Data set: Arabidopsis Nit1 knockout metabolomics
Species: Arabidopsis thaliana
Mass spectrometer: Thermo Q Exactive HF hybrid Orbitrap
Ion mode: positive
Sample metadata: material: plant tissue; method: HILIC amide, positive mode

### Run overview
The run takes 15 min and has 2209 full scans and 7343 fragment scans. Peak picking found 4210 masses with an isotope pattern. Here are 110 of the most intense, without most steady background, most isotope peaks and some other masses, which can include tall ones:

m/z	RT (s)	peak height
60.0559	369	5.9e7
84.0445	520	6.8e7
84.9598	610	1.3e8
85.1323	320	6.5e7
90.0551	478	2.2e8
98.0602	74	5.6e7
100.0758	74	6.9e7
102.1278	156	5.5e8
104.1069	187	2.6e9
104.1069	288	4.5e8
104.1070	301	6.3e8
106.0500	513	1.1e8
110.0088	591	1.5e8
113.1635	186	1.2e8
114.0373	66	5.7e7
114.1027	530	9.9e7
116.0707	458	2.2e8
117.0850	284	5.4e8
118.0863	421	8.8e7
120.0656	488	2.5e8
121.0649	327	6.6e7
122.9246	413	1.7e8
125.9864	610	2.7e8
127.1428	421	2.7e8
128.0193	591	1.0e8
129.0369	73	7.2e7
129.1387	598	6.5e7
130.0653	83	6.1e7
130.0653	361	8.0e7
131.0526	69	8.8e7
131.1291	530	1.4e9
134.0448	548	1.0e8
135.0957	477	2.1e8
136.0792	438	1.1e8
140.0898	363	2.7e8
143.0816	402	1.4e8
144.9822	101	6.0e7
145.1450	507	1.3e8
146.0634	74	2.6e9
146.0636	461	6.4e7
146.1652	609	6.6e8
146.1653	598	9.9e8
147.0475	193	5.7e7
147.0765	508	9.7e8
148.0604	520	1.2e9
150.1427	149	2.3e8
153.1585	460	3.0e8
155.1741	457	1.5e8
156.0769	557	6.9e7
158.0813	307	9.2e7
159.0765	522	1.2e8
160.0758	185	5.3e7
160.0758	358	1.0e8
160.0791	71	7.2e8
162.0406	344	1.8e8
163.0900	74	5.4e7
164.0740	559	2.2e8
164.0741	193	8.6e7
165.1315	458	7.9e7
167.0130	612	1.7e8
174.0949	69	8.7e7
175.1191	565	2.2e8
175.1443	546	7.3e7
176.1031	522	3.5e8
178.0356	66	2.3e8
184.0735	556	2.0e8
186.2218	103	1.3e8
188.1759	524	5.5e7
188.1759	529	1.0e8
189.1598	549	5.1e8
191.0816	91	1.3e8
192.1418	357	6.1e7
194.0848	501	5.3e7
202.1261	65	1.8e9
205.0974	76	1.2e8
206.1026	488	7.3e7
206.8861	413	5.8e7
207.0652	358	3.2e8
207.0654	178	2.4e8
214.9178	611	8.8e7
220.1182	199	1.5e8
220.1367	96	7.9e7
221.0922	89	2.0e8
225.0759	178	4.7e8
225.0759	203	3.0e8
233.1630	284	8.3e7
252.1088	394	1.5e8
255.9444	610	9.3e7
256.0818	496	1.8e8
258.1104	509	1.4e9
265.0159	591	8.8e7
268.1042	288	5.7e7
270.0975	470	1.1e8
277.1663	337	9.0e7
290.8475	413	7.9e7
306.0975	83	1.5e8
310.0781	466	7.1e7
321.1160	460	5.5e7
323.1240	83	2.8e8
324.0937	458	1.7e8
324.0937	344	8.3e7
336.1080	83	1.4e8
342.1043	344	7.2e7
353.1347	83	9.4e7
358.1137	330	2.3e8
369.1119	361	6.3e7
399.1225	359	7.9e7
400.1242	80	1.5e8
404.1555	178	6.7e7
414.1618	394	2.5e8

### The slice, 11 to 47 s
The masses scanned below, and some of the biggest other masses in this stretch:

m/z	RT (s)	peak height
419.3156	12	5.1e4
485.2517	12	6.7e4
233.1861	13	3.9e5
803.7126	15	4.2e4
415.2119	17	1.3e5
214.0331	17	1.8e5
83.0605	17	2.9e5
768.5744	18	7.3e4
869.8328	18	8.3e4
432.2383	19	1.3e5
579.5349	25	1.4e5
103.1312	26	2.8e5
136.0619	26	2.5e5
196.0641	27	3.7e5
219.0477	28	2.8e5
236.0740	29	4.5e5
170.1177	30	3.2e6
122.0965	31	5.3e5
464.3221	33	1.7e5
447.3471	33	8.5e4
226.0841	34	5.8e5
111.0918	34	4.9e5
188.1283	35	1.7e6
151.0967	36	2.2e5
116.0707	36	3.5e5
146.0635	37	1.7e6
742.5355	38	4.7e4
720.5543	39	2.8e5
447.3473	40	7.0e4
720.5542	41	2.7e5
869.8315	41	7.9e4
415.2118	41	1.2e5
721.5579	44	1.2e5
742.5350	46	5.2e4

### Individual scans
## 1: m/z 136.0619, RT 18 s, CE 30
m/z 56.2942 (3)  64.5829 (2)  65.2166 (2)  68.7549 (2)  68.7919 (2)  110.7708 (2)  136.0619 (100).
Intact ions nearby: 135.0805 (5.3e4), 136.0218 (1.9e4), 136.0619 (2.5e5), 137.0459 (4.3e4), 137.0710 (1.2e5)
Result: Ion formula C5H6N5+; adduct and structure open. This scan alone may not settle the call.

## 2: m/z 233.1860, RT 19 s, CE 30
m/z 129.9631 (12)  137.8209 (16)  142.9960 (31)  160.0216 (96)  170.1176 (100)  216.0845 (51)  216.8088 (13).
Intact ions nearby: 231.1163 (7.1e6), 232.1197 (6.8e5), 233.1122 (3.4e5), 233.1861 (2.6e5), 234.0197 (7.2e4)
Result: Tentative composition C11H25N2O3+. Much of the strong signal is not assigned to this ion. The spectrum may be mixed.

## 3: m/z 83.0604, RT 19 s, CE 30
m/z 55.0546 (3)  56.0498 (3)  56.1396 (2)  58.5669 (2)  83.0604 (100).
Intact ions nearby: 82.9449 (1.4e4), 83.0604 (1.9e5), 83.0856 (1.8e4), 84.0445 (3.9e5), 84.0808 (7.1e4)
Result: Likely formula C4H6N2 ([M+H]+, ion C4H7N2+).

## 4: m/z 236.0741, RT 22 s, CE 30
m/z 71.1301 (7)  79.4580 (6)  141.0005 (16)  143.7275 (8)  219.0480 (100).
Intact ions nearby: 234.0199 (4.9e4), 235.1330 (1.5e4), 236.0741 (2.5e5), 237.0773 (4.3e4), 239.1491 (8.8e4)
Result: [M+NH4]+ of C12H10O2S: Diphenylsulfone, O=S(=O)(c1ccccc1)c1ccccc1. Confidence 0.95. Likely class: Benzene and substituted derivatives.
Candidates for C12H10O2S [M+NH4]+, with the chance of each:
  Diphenylsulfone, O=S(=O)(c1ccccc1)c1ccccc1 95%
  none of these 5%
Peak formulas, by exact mass:
  219.0480: C12H11O2S+ (NH3 lost)
  141.0005: C6H5O2S+ (piece *S(=O)(=O)c1ccccc1)

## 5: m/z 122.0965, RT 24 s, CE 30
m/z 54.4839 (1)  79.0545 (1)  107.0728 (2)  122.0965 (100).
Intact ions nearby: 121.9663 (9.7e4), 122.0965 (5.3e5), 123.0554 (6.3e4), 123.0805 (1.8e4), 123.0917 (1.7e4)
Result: Likely formula C8H11N ([M+H]+, ion C8H12N+). This scan alone may not settle the call. Confidence 0.78.
Candidates for C8H11N [M+H]+, with the chance of each:
  2,5-Xylidine, Cc1ccc(C)c(N)c1 31%
  2,6-Xylidine, Cc1cccc(C)c1N 9%
  2,4,6-Trimethylpyridine, Cc1cc(C)nc(C)c1 9%
  3,5-Xylidine, Cc1cc(C)cc(N)c1 9%
  2,4-Dimethylaniline, Cc1ccc(N)c(C)c1 8%
  none of these 34%
Peak formulas, by exact mass:
  122.0965: precursor
  107.0728: C7H9N+•
  79.0545: C6H7+ (C2H5N lost)

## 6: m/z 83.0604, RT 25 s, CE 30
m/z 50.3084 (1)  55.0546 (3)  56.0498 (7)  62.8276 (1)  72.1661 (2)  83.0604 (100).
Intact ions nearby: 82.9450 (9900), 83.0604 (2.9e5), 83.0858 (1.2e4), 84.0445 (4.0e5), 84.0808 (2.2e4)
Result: Likely formula C4H6N2 ([M+H]+, ion C4H7N2+).

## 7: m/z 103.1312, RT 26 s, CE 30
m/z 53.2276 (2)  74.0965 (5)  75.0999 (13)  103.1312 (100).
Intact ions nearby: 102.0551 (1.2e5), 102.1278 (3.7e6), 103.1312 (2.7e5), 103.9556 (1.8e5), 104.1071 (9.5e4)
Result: Ion formula C6H16N+; adduct and structure open. The selected precursor is its M+1 isotope peak.

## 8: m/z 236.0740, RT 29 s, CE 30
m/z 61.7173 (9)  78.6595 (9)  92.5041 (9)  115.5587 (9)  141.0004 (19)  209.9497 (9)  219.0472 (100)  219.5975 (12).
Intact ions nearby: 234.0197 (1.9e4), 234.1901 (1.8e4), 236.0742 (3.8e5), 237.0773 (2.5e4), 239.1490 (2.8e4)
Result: Tentative composition C12H14NO2S+. Confidence 0.62.
Peak formulas, by exact mass:
  219.0472: C12H11O2S+ (NH3 lost)
  141.0004: C6H5O2S+ (C6H9N lost)

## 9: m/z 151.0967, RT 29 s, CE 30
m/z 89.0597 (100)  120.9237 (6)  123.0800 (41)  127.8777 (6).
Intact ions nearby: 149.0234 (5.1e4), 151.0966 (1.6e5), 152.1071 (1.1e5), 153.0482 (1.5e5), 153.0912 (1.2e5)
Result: Likely formula C6H14O4 ([M+H]+, ion C6H15O4+). Confidence 0.84.
Candidates for C6H14O4 [M+H]+, with the chance of each:
  Triethylene glycol, OCCOCCOCCO 37%
  none of these 63%
Peak formulas, by exact mass:
  89.0597: C4H9O2+ (C2H6O2 lost)

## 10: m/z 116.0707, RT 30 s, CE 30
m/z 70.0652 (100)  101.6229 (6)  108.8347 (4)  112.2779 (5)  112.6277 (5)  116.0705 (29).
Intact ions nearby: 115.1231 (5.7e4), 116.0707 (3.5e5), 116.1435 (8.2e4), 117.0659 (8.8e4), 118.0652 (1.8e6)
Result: Likely formula C5H9NO2 ([M+H]+, ion C5H10NO2+). Confidence 0.73. Likely class: Carboxylic acids and derivatives. This scan alone may not settle the call.
Candidates for C5H9NO2 [M+H]+, with the chance of each:
  Proline, O=C(O)C1CCCN1 32%
  Allylglycine, C=CCC(N)C(=O)O 3%
  none of these 65%
Peak formulas, by exact mass:
  116.0705: precursor
  70.0652: C4H8N+ (CH2O2 lost)

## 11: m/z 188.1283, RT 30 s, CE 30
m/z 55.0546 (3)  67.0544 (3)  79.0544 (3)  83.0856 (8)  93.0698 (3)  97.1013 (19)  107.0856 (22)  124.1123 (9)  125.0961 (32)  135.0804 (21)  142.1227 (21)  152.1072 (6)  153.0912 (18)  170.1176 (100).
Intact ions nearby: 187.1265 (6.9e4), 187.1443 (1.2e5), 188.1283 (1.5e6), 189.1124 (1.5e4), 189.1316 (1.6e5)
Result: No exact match. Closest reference: Azelaic acid, O=C(O)CCCCCCCC(=O)O ([M+H]+ 189.1121), shifted by -0.9840 (+HN -O). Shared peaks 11, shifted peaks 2. So [M+H]+ of C9H17NO3. Suggests O replaced by NH (such as acid to amide). The scaffold is a hypothesis.
Peak formulas, by exact mass:
  170.1176: C9H16NO2+ (H2O lost)
  153.0912: C9H13O2+ (H2O + NH3 lost)
  152.1072: C9H14NO+ (2 H2O lost)
  142.1227: C8H16NO+ (CH2O2 lost)
  135.0804: C9H11O+ (2 H2O + NH3 lost)
  125.0961: C8H13O+ (CH5NO2 lost)
  124.1123: C8H14N+ (CH2O2 + H2O lost)
  107.0856: C8H11+
  97.1013: C7H13+ (C2H5NO3 lost)
  93.0698: C7H9+
  83.0856: C6H11+
  79.0544: C6H7+
  67.0544: C5H7+
  55.0546: C4H7+

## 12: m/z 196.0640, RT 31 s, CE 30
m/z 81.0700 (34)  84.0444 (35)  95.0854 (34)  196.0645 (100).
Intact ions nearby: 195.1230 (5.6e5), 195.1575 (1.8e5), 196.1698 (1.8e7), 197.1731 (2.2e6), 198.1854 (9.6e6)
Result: [M+H]+ of C6H13NO4S, probably MES, O=S(=O)(O)CCN1CCOCC1. This scan alone may not settle the call. Confidence 0.88. The spectrum may be mixed.
Candidates for C6H13NO4S [M+H]+, with the chance of each:
  MES, O=S(=O)(O)CCN1CCOCC1 88%
  none of these 12%
Peak formulas, by exact mass:
  196.0645: precursor
  84.0444: C4H6NO+
  81.0700: C6H9+

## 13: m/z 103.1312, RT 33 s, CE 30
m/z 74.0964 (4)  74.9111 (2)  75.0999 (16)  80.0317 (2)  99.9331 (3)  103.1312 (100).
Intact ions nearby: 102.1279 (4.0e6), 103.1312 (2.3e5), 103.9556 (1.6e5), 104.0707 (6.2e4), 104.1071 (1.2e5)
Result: Ion formula C6H16N+; adduct and structure open. The selected precursor is its M+1 isotope peak.

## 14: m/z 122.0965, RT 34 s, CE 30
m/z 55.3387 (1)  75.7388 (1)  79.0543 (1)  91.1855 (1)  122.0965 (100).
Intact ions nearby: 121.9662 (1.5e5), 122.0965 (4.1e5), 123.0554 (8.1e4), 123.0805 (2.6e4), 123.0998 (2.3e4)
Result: Ion formula C8H12N+; adduct and structure open. This scan alone may not settle the call.

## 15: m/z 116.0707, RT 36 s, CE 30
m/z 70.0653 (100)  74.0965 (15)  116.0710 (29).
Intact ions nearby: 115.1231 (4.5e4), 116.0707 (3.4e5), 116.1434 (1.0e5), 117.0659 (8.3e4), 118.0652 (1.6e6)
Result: Likely Proline, O=C(O)C1CCCN1 or a close isomer (C5H9NO2, [M+H]+). Confidence 0.79. Likely class: Carboxylic acids and derivatives.
Candidates for C5H9NO2 [M+H]+, with the chance of each:
  Proline, O=C(O)C1CCCN1 44%
  2-(prop-1-enylamino)acetic acid, CC=CNCC(=O)O 3%
  none of these 53%
Peak formulas, by exact mass:
  116.0710: precursor
  70.0653: C4H8N+ (CH2O2 lost)

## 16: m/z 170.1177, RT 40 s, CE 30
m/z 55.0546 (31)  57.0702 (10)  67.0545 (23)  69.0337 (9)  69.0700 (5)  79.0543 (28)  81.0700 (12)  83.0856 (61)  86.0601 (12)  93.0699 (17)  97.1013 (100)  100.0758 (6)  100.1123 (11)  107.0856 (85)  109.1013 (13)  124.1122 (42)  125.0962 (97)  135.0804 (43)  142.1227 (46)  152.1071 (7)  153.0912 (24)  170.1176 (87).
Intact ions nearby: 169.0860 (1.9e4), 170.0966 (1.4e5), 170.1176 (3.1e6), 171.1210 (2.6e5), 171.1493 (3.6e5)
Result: Ion formula C9H16NO2+; adduct and structure open. Confidence 1.00.
Peak formulas, by exact mass:
  170.1176: precursor
  153.0912: C9H13O2+ (NH3 lost)
  152.1071: C9H14NO+ (H2O lost)
  142.1227: C8H16NO+ (CO lost)
  135.0804: C9H11O+ (H2O + NH3 lost)
  125.0962: C8H13O+ (CH3NO lost)
  124.1122: C8H14N+ (CH2O2 lost)
  109.1013: C8H13+ (CH3NO2 lost)
  107.0856: C8H11+ (CH5NO2 lost)
  100.1123: C6H14N+ (C3H2O2 lost)
  100.0758: C5H10NO+ (C4H6O lost)
  97.1013: C7H13+ (C2H3NO2 lost)
  93.0699: C7H9+ (C2H7NO2 lost)
  86.0601: C4H8NO+ (C5H8O lost)
  83.0856: C6H11+ (C3H5NO2 lost)
  81.0700: C6H9+ (C3H7NO2 lost)
  79.0543: C6H7+ (C3H9NO2 lost)
  69.0700: C5H9+
  69.0337: C4H5O+
  67.0545: C5H7+
  57.0702: C4H9+
  55.0546: C4H7+

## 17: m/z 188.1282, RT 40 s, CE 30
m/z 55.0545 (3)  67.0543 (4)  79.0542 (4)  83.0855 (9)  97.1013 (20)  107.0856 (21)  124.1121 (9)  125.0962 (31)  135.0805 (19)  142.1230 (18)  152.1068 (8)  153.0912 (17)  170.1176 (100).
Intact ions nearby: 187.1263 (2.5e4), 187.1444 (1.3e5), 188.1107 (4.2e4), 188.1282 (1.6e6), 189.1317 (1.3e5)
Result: Likely formula C9H17NO3 ([M+H]+, ion C9H18NO3+). Confidence 0.98. Likely class: Fatty Acyls.
Candidates for C9H17NO3 [M+H]+, with the chance of each:
  9-amino-9-oxononanoic acid, NC(=O)CCCCCCCC(=O)O 35%
  8-amino-7-oxononanoic acid, CC(N)C(=O)CCCCCC(=O)O 7%
  8-amino-2-methyl-8-oxooctanoic acid, CC(CCCCCC(N)=O)C(=O)O 5%
  none of these 53%
Peak formulas, by exact mass:
  170.1176: C9H16NO2+ (H2O lost)
  153.0912: C9H13O2+ (H2O + NH3 lost)
  152.1068: C9H14NO+ (2 H2O lost)
  142.1230: C8H16NO+ (CH2O2 lost)
  135.0805: C9H11O+ (2 H2O + NH3 lost)
  125.0962: C8H13O+ (CH5NO2 lost)
  124.1121: C8H14N+ (CH2O2 + H2O lost)
  107.0856: C8H11+
  97.1013: C7H13+ (C2H5NO3 lost)
  83.0855: C6H11+
  79.0542: C6H7+
  67.0543: C5H7+

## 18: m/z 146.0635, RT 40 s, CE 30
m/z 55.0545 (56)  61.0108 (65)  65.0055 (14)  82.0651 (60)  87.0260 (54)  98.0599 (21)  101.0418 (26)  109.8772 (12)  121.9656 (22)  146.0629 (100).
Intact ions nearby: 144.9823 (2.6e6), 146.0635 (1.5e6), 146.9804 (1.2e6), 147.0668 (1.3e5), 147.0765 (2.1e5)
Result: Ion formula C6H12NOS+; adduct and structure open. Confidence 0.93.
Peak formulas, by exact mass:
  146.0629: precursor
  101.0418: C5H9S+ (CH3NO lost)
  98.0599: C5H8NO+ (CH4S lost)
  87.0260: C4H7S+ (C2H5NO lost)
  82.0651: C5H8N+ (CH4OS lost)
  65.0055: CH5OS+ (C5H7N lost)
  61.0108: C2H5S+ (C4H7NO lost)
  55.0545: C4H7+ (C2H5NOS lost)

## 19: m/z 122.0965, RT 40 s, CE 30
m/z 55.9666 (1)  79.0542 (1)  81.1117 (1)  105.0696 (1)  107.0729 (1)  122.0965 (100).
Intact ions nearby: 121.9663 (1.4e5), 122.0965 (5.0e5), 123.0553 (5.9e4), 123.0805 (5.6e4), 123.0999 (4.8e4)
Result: Likely formula C8H11N ([M+H]+, ion C8H12N+). Confidence 0.97.
Candidates for C8H11N [M+H]+, with the chance of each:
  2,5-Xylidine, Cc1ccc(C)c(N)c1 34%
  3,5-Xylidine, Cc1cc(C)cc(N)c1 7%
  2,3-Xylidine, Cc1cccc(N)c1C 6%
  3,4-Dimethylaniline, Cc1ccc(N)cc1C 5%
  none of these 48%
Peak formulas, by exact mass:
  122.0965: precursor
  107.0729: C7H9N+•
  105.0696: C8H9+ (NH3 lost)
  79.0542: C6H7+ (C2H5N lost)

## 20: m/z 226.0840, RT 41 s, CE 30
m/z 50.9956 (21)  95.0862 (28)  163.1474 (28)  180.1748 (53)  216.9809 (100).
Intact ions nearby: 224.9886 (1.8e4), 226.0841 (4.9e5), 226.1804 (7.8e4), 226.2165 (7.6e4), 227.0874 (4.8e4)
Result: Ion formula C9H17KNO3+; adduct and structure open. Another ion of the same compound would help confirm this.

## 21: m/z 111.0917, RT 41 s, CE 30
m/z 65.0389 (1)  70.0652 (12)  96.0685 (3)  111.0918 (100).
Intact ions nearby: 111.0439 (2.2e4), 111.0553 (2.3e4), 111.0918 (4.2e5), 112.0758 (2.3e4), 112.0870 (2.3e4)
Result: Ion formula C6H11N2+; adduct and structure open. Confidence 0.99.
Peak formulas, by exact mass:
  111.0918: precursor
  70.0652: C4H8N+ (C2H3N lost)
  65.0389: C5H5+ (CH6N2 lost)

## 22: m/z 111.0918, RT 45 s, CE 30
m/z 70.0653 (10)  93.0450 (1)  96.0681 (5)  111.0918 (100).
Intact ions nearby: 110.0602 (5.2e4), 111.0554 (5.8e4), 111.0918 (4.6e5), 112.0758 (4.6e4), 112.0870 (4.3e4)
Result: Ion formula C6H11N2+; adduct and structure open. Confidence 0.99.
Peak formulas, by exact mass:
  111.0918: precursor
  70.0653: C4H8N+ (C2H3N lost)

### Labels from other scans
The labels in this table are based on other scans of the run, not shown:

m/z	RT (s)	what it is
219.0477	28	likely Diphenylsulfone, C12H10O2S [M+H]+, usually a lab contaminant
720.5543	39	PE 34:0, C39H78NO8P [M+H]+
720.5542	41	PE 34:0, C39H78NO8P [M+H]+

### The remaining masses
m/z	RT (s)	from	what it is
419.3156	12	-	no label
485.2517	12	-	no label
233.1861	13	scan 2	tentatively C11H25N2O3+ (the spectrum may be mixed)
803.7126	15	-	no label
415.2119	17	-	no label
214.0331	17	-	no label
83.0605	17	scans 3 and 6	probably C4H6N2 [M+H]+
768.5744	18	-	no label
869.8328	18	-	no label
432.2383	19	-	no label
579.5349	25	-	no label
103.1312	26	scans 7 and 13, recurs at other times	perhaps an isotope peak of C6H16N+ (perhaps background, or a peak's tail)
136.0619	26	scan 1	probably C5H6N5+
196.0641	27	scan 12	likely MES, C6H13NO4S [M+H]+ (the spectrum may be mixed), usually a lab contaminant
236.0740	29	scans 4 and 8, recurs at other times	Diphenylsulfone, C12H10O2S [M+NH4]+, usually a lab contaminant (perhaps background, or a peak's tail)
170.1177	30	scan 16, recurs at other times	C9H16NO2+ (perhaps background, or a peak's tail)
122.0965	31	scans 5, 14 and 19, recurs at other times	probably C8H11N [M+H]+ (perhaps background, or a peak's tail)
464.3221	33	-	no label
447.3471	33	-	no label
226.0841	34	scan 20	probably C9H17KNO3+
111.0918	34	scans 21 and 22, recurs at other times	C6H11N2+ (perhaps background, or a peak's tail)
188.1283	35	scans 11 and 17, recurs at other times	probably C9H17NO3 [M+H]+ (perhaps background, or a peak's tail)
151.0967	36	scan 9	probably C6H14O4 [M+H]+
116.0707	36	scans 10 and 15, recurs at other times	likely Proline or an isomer, C5H9NO2 [M+H]+ (perhaps background, or a peak's tail)
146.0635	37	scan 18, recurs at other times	C6H12NOS+ (perhaps background, or a peak's tail)
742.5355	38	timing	probably [M+Na]+ of the molecule that gives 720.5543 (PE 34:0)
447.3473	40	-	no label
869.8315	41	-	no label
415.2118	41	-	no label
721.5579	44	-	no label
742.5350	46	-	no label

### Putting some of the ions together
- At 39 s, 2 masses probably come from one molecule, PE 34:0 (C39H78NO8P): 720.5543 [M+H]+ and 742.5355 [M+Na]+.